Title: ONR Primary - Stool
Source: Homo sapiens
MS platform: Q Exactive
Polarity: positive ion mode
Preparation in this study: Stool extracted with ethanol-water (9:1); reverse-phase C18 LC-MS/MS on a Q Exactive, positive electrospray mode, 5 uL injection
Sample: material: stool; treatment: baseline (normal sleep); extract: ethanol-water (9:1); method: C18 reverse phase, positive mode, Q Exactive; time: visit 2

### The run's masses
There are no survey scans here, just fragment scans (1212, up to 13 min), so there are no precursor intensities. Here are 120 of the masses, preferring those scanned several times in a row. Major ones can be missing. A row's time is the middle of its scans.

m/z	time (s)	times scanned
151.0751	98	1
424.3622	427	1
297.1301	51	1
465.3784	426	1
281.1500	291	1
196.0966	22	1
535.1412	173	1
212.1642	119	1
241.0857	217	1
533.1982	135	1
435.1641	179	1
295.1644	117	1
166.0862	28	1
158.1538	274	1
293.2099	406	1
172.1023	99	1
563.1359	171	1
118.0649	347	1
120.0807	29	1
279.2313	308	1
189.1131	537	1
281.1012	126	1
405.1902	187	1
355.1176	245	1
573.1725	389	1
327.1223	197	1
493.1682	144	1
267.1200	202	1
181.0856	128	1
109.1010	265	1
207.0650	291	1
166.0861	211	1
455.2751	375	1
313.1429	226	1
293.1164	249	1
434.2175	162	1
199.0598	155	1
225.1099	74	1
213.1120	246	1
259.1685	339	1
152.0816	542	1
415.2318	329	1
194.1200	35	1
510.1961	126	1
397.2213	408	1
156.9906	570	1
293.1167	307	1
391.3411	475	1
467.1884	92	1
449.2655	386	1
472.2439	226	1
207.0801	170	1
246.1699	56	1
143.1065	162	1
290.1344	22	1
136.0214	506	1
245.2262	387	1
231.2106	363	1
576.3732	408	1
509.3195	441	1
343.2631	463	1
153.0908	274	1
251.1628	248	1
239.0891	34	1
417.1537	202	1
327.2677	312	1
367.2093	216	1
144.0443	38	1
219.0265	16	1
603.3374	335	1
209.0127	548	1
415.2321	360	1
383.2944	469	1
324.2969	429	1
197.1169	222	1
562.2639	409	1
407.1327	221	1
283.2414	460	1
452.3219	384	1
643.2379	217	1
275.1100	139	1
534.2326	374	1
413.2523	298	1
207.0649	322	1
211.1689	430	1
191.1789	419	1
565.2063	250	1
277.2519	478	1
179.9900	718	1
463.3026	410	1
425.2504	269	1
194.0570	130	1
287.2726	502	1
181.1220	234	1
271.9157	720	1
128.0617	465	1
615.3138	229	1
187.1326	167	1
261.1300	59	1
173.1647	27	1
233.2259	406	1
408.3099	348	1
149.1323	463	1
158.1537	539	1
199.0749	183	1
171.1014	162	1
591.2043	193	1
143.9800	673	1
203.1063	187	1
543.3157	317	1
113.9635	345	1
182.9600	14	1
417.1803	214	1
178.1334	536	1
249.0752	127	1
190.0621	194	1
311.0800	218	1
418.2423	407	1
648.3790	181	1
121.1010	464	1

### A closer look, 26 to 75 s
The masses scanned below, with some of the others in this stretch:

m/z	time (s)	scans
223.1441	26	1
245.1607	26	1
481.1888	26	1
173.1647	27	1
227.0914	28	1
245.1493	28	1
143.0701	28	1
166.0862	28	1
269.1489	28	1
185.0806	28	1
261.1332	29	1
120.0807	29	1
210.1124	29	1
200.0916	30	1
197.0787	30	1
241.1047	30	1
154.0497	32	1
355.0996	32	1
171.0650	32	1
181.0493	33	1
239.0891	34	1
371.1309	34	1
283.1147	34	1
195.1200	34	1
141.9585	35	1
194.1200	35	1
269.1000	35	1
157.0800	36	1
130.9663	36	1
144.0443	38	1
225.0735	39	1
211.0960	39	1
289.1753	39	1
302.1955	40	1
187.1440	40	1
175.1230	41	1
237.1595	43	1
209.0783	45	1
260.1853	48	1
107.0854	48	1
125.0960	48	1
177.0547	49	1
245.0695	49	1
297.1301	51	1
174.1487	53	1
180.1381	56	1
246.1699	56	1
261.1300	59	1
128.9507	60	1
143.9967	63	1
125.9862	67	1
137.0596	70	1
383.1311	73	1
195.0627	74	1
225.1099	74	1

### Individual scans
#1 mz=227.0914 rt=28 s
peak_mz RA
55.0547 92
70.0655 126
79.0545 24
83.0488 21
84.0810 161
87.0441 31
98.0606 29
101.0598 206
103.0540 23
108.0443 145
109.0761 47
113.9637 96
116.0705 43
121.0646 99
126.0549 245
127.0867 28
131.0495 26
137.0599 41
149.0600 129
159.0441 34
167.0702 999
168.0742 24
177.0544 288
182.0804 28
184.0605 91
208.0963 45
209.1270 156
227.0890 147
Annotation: Losses from the precursor: C2H4O2 to 167.0702. Fragments with one fitting formula: 167.0702 C9H11O3+, 121.0646 C8H9O+, 108.0443 C6H6NO+, 101.0598 C5H9O2+, 84.0810 C5H10N+, 70.0655 C4H8N+, 55.0547 C4H7+.

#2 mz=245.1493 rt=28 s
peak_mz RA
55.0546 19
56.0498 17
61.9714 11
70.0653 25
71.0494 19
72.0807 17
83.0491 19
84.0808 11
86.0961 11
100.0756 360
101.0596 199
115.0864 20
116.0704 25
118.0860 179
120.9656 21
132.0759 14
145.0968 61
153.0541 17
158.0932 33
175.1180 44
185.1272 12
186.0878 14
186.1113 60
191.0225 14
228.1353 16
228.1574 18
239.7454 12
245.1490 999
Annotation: The ion is C11H21N2O4+.
Peak formulas, by exact mass: m/z 245.1490 precursor; m/z 153.0541 C8H9O3+; m/z 145.0968 C6H13N2O2+; m/z 118.0860 C5H12NO2+; m/z 116.0704 C5H10NO2+; m/z 115.0864 C5H11N2O+; m/z 101.0596 C5H9O2+; m/z 100.0756 C5H10NO+; m/z 83.0491 C5H7O+; m/z 72.0807 C4H10N+; m/z 71.0494 C4H7O+; m/z 70.0653 C4H8N+; m/z 56.0498 C3H6N+; m/z 55.0546 C4H7+

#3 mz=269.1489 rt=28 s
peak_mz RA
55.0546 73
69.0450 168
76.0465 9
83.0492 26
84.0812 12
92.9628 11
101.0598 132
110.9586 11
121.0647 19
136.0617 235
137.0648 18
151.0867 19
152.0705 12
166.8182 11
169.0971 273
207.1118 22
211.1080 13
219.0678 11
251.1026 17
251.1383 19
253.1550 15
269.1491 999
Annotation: Tentative composition C13H21N2O4+. A better scan would help confirm this.
Peak formulas, by exact mass: m/z 269.1491 precursor; m/z 251.1383 C13H19N2O3+; m/z 211.1080 C10H15N2O3+; m/z 207.1118 C11H15N2O2+; m/z 169.0971 C8H13N2O2+; m/z 152.0705 C8H10NO2+; m/z 151.0867 C8H11N2O+; m/z 121.0647 C8H9O+; m/z 101.0598 C5H9O2+; m/z 84.0812 C5H10N+; m/z 83.0492 C5H7O+; m/z 69.0450 C3H5N2+; m/z 55.0546 C4H7+

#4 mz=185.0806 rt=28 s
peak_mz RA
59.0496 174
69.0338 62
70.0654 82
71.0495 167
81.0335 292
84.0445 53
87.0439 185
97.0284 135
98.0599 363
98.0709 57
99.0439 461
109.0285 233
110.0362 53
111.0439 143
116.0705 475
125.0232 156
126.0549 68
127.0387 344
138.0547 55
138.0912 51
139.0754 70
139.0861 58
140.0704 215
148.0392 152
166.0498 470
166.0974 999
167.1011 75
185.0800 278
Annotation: Ion C9H13O4+, likely [M+H]+ of C9H12O4; structure open.

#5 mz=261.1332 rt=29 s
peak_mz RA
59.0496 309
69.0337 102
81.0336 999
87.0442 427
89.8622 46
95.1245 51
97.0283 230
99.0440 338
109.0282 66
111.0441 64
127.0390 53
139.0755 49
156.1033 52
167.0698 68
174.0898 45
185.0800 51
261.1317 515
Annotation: Ion C12H21O6+, likely [M+H]+ of C12H20O6; structure open.
Peak formulas, by exact mass: m/z 261.1317 precursor; m/z 185.0800 C9H13O4+; m/z 167.0698 C9H11O3+; m/z 139.0755 C8H11O2+; m/z 127.0390 C6H7O3+; m/z 111.0441 C6H7O2+; m/z 109.0282 C6H5O2+; m/z 99.0440 C5H7O2+; m/z 97.0283 C5H5O2+; m/z 87.0442 C4H7O2+; m/z 81.0336 C5H5O+; m/z 69.0337 C4H5O+; m/z 59.0496 C3H7O+

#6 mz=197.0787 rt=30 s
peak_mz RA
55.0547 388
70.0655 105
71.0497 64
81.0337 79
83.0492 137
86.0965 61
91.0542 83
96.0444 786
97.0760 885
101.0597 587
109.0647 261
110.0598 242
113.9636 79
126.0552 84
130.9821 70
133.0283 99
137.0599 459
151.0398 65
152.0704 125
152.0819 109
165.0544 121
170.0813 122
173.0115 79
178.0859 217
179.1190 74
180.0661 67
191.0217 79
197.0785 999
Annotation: Fragments with one fitting formula: 152.0819 C7H10N3O+, 152.0704 C8H10NO2+, 126.0552 C6H8NO2+, 101.0597 C5H9O2+, 83.0492 C5H7O+, 55.0547 C4H7+.

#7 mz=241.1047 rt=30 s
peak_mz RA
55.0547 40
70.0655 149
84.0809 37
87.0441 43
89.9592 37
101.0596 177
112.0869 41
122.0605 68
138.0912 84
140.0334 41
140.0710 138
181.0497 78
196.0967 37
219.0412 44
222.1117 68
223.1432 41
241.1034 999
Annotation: Fragments with one fitting formula: 138.0912 C8H12NO+, 112.0869 C5H10N3+, 101.0596 C5H9O2+, 87.0441 C4H7O2+, 84.0809 C5H10N+, 70.0655 C4H8N+, 55.0547 C4H7+.

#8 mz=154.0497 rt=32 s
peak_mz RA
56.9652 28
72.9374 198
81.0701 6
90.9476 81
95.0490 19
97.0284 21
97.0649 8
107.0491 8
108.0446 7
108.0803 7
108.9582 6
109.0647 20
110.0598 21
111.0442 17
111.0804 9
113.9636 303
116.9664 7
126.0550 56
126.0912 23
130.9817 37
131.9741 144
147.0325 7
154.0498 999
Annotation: Reads as inorganic or metal-containing ion.

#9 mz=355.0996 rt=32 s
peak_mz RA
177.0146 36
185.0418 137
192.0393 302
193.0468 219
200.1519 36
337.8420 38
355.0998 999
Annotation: [M+Na]+ of C14H20O9; a weak lead is Leonuriside A, COc1cc(O)cc(OC)c1OC1OC(CO)C(O)C(O)C1O or something close to it. Class: Organooxygen compounds.
Ranked candidates for C14H20O9 [M+Na]+: 0.32 Leonuriside A, COc1cc(O)cc(OC)c1OC1OC(CO)C(O)C(O)C1O; 0.16 Koaburaside, COc1cc(OC2OC(CO)C(O)C(O)C2O)cc(OC)c1O; 0.52 not listed
Peak formulas, by exact mass: m/z 355.0998 precursor; m/z 193.0468 C8H10NaO4+; m/z 192.0393 C8H9NaO4+•; m/z 185.0418 C6H10NaO5+

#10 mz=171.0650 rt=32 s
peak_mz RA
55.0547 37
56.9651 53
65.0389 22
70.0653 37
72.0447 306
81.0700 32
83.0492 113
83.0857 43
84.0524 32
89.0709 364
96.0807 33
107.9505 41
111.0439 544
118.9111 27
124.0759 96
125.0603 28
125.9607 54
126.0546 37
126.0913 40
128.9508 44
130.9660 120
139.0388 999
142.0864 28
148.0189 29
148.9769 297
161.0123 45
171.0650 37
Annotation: Ion C8H11O4+, likely [M+H]+ of C8H10O4; structure open.
Peak formulas, by exact mass: m/z 171.0650 precursor; m/z 139.0388 C7H7O3+; m/z 111.0439 C6H7O2+; m/z 83.0857 C6H11+; m/z 83.0492 C5H7O+

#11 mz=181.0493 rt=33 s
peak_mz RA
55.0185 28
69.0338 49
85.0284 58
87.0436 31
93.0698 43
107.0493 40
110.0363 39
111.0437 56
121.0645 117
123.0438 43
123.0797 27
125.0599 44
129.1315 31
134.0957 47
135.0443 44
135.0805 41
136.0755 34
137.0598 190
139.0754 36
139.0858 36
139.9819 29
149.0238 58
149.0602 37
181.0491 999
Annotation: Ion C9H9O4+, likely [M+H]+ of C9H8O4; structure open.
Peak formulas, by exact mass: m/z 181.0491 precursor; m/z 149.0238 C8H5O3+; m/z 137.0598 C8H9O2+; m/z 135.0443 C8H7O2+; m/z 125.0599 C7H9O2+; m/z 123.0438 C7H7O2+; m/z 111.0437 C6H7O2+; m/z 110.0363 C6H6O2+•; m/z 107.0493 C7H7O+; m/z 93.0698 C7H9+; m/z 85.0284 C4H5O2+; m/z 69.0338 C4H5O+; m/z 55.0185 C3H3O+

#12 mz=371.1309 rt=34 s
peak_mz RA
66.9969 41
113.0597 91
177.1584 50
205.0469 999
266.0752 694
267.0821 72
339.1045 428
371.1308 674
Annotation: Formula candidates: C15H24NaO9+, score 0.68. Top candidate: [M+Na]+ of C15H24O9. If C15H24NaO9+: fragment formulas: 339.1045 C14H20NaO8+, 205.0469 C9H10NaO4+, 113.0597 C6H9O2+. Losses from the precursor: CH4O to 339.1045.

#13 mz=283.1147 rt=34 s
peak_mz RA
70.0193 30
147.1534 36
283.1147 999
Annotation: Tentative composition C12H20NaO6+. Another ion of the same compound would help confirm this.

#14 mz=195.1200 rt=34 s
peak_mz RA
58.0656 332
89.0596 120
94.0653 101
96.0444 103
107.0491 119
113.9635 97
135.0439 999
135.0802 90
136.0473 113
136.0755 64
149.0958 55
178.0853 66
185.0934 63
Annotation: Tentative composition C11H16NO2+. What was isolated is the M+1 isotope of that ion.

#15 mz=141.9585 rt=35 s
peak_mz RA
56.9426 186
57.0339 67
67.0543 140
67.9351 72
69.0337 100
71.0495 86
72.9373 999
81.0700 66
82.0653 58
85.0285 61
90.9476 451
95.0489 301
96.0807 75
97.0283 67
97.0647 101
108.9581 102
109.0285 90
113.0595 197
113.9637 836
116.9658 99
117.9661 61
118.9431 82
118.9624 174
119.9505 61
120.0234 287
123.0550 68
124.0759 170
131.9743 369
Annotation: Likely iron adduct ion: FeC3H4NO2+.

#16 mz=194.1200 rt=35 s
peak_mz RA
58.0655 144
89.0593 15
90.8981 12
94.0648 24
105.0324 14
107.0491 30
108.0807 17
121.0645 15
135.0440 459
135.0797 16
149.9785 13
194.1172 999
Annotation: Ion C11H16NO2+, likely [M+H]+ of C11H15NO2; structure open.
Ranked candidates for C11H15NO2 [M+H]+: 0.20 Butyl 4-aminobenzoate, CCCCOC(=O)c1ccc(N)cc1; 0.04 pentyl pyridine-4-carboxylate, CCCCCOC(=O)c1ccncc1; 0.76 not listed
Peak formulas, by exact mass: m/z 194.1172 precursor; m/z 135.0440 C8H7O2+; m/z 107.0491 C7H7O+; m/z 94.0648 C6H8N+; m/z 58.0655 C3H8N+

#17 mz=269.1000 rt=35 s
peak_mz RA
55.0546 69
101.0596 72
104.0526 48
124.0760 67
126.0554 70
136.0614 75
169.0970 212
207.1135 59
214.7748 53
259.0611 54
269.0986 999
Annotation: Fragments with one fitting formula: 136.0614 C5H6N5+, 126.0554 C6H8NO2+, 124.0760 C7H10NO+, 101.0596 C5H9O2+, 55.0546 C4H7+.

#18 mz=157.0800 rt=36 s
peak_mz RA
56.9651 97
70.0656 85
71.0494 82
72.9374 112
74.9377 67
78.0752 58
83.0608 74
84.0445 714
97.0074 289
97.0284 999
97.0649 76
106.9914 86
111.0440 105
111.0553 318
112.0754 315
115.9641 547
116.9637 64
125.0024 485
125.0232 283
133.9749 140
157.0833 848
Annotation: Fragments with one fitting formula: 83.0608 C4H7N2+, 70.0656 C4H8N+.

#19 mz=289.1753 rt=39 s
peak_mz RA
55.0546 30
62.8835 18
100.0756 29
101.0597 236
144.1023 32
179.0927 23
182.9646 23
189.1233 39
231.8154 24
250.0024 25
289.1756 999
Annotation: Ion C13H25N2O5+, likely [M+H]+ of C13H24N2O5; structure open.
Peak formulas, by exact mass: m/z 289.1756 precursor; m/z 189.1233 C8H17N2O3+; m/z 144.1023 C7H14NO2+; m/z 101.0597 C5H9O2+; m/z 100.0756 C5H10NO+; m/z 55.0546 C4H7+

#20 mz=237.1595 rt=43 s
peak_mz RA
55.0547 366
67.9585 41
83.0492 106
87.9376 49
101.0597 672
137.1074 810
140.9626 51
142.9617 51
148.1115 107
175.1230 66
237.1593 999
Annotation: The ion is C13H21N2O2+.
Peak formulas, by exact mass: m/z 237.1593 precursor; m/z 175.1230 C11H15N2+; m/z 148.1115 C10H14N+; m/z 137.1074 C8H13N2+; m/z 101.0597 C5H9O2+; m/z 83.0492 C5H7O+; m/z 55.0547 C4H7+

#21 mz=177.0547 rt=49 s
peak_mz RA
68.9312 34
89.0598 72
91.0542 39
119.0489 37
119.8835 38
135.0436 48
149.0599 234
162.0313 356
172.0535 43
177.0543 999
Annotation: The ion is C10H9O3+.
Peak formulas, by exact mass: m/z 177.0543 precursor; m/z 162.0313 C9H6O3+•; m/z 149.0599 C9H9O2+; m/z 135.0436 C8H7O2+; m/z 119.0489 C8H7O+; m/z 91.0542 C7H7+

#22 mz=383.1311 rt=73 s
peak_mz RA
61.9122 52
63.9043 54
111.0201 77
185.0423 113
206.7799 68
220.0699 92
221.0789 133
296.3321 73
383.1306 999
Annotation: The ion is C16H24NaO9+.
Peak formulas, by exact mass: m/z 383.1306 precursor; m/z 221.0789 C10H14NaO4+; m/z 220.0699 C10H13NaO4+•; m/z 185.0423 C6H10NaO5+

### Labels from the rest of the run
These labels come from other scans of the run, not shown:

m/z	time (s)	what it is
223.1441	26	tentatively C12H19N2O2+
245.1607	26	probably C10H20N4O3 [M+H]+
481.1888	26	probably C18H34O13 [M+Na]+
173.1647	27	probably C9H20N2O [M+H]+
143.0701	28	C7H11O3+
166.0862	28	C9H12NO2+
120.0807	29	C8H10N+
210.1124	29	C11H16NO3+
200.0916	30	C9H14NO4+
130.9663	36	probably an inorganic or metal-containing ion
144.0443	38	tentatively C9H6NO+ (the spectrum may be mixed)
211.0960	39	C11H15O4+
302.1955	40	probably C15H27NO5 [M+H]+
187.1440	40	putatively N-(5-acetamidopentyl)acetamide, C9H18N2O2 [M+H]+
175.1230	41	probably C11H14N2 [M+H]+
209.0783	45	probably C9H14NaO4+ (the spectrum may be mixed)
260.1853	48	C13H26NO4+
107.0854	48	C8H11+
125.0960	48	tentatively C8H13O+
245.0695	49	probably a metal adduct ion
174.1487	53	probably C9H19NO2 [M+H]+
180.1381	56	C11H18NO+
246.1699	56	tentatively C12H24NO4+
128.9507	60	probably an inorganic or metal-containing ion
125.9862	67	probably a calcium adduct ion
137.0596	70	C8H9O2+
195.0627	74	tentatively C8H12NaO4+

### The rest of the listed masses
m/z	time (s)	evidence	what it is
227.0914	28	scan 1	unknown
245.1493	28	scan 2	C11H21N2O4+
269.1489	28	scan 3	tentatively C13H21N2O4+
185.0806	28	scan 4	probably C9H12O4 [M+H]+
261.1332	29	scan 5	probably C12H20O6 [M+H]+
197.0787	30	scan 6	unknown
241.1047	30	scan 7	unknown
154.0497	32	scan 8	probably an inorganic or metal-containing ion
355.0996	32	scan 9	tentatively Leonuriside A or an isomer, C14H20O9 [M+Na]+
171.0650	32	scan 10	probably C8H10O4 [M+H]+
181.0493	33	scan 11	probably C9H8O4 [M+H]+
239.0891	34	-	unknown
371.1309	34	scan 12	unknown
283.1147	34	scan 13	tentatively C12H20NaO6+
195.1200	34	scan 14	perhaps an isotope peak of C11H16NO2+
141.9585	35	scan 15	probably an iron adduct ion
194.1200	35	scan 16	probably C11H15NO2 [M+H]+
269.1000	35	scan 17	unknown
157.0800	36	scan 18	unknown
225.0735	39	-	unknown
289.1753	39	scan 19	probably C13H24N2O5 [M+H]+
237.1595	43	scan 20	C13H21N2O2+
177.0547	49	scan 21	C10H9O3+
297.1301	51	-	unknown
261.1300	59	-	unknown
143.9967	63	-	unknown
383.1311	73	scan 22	C16H24NaO9+
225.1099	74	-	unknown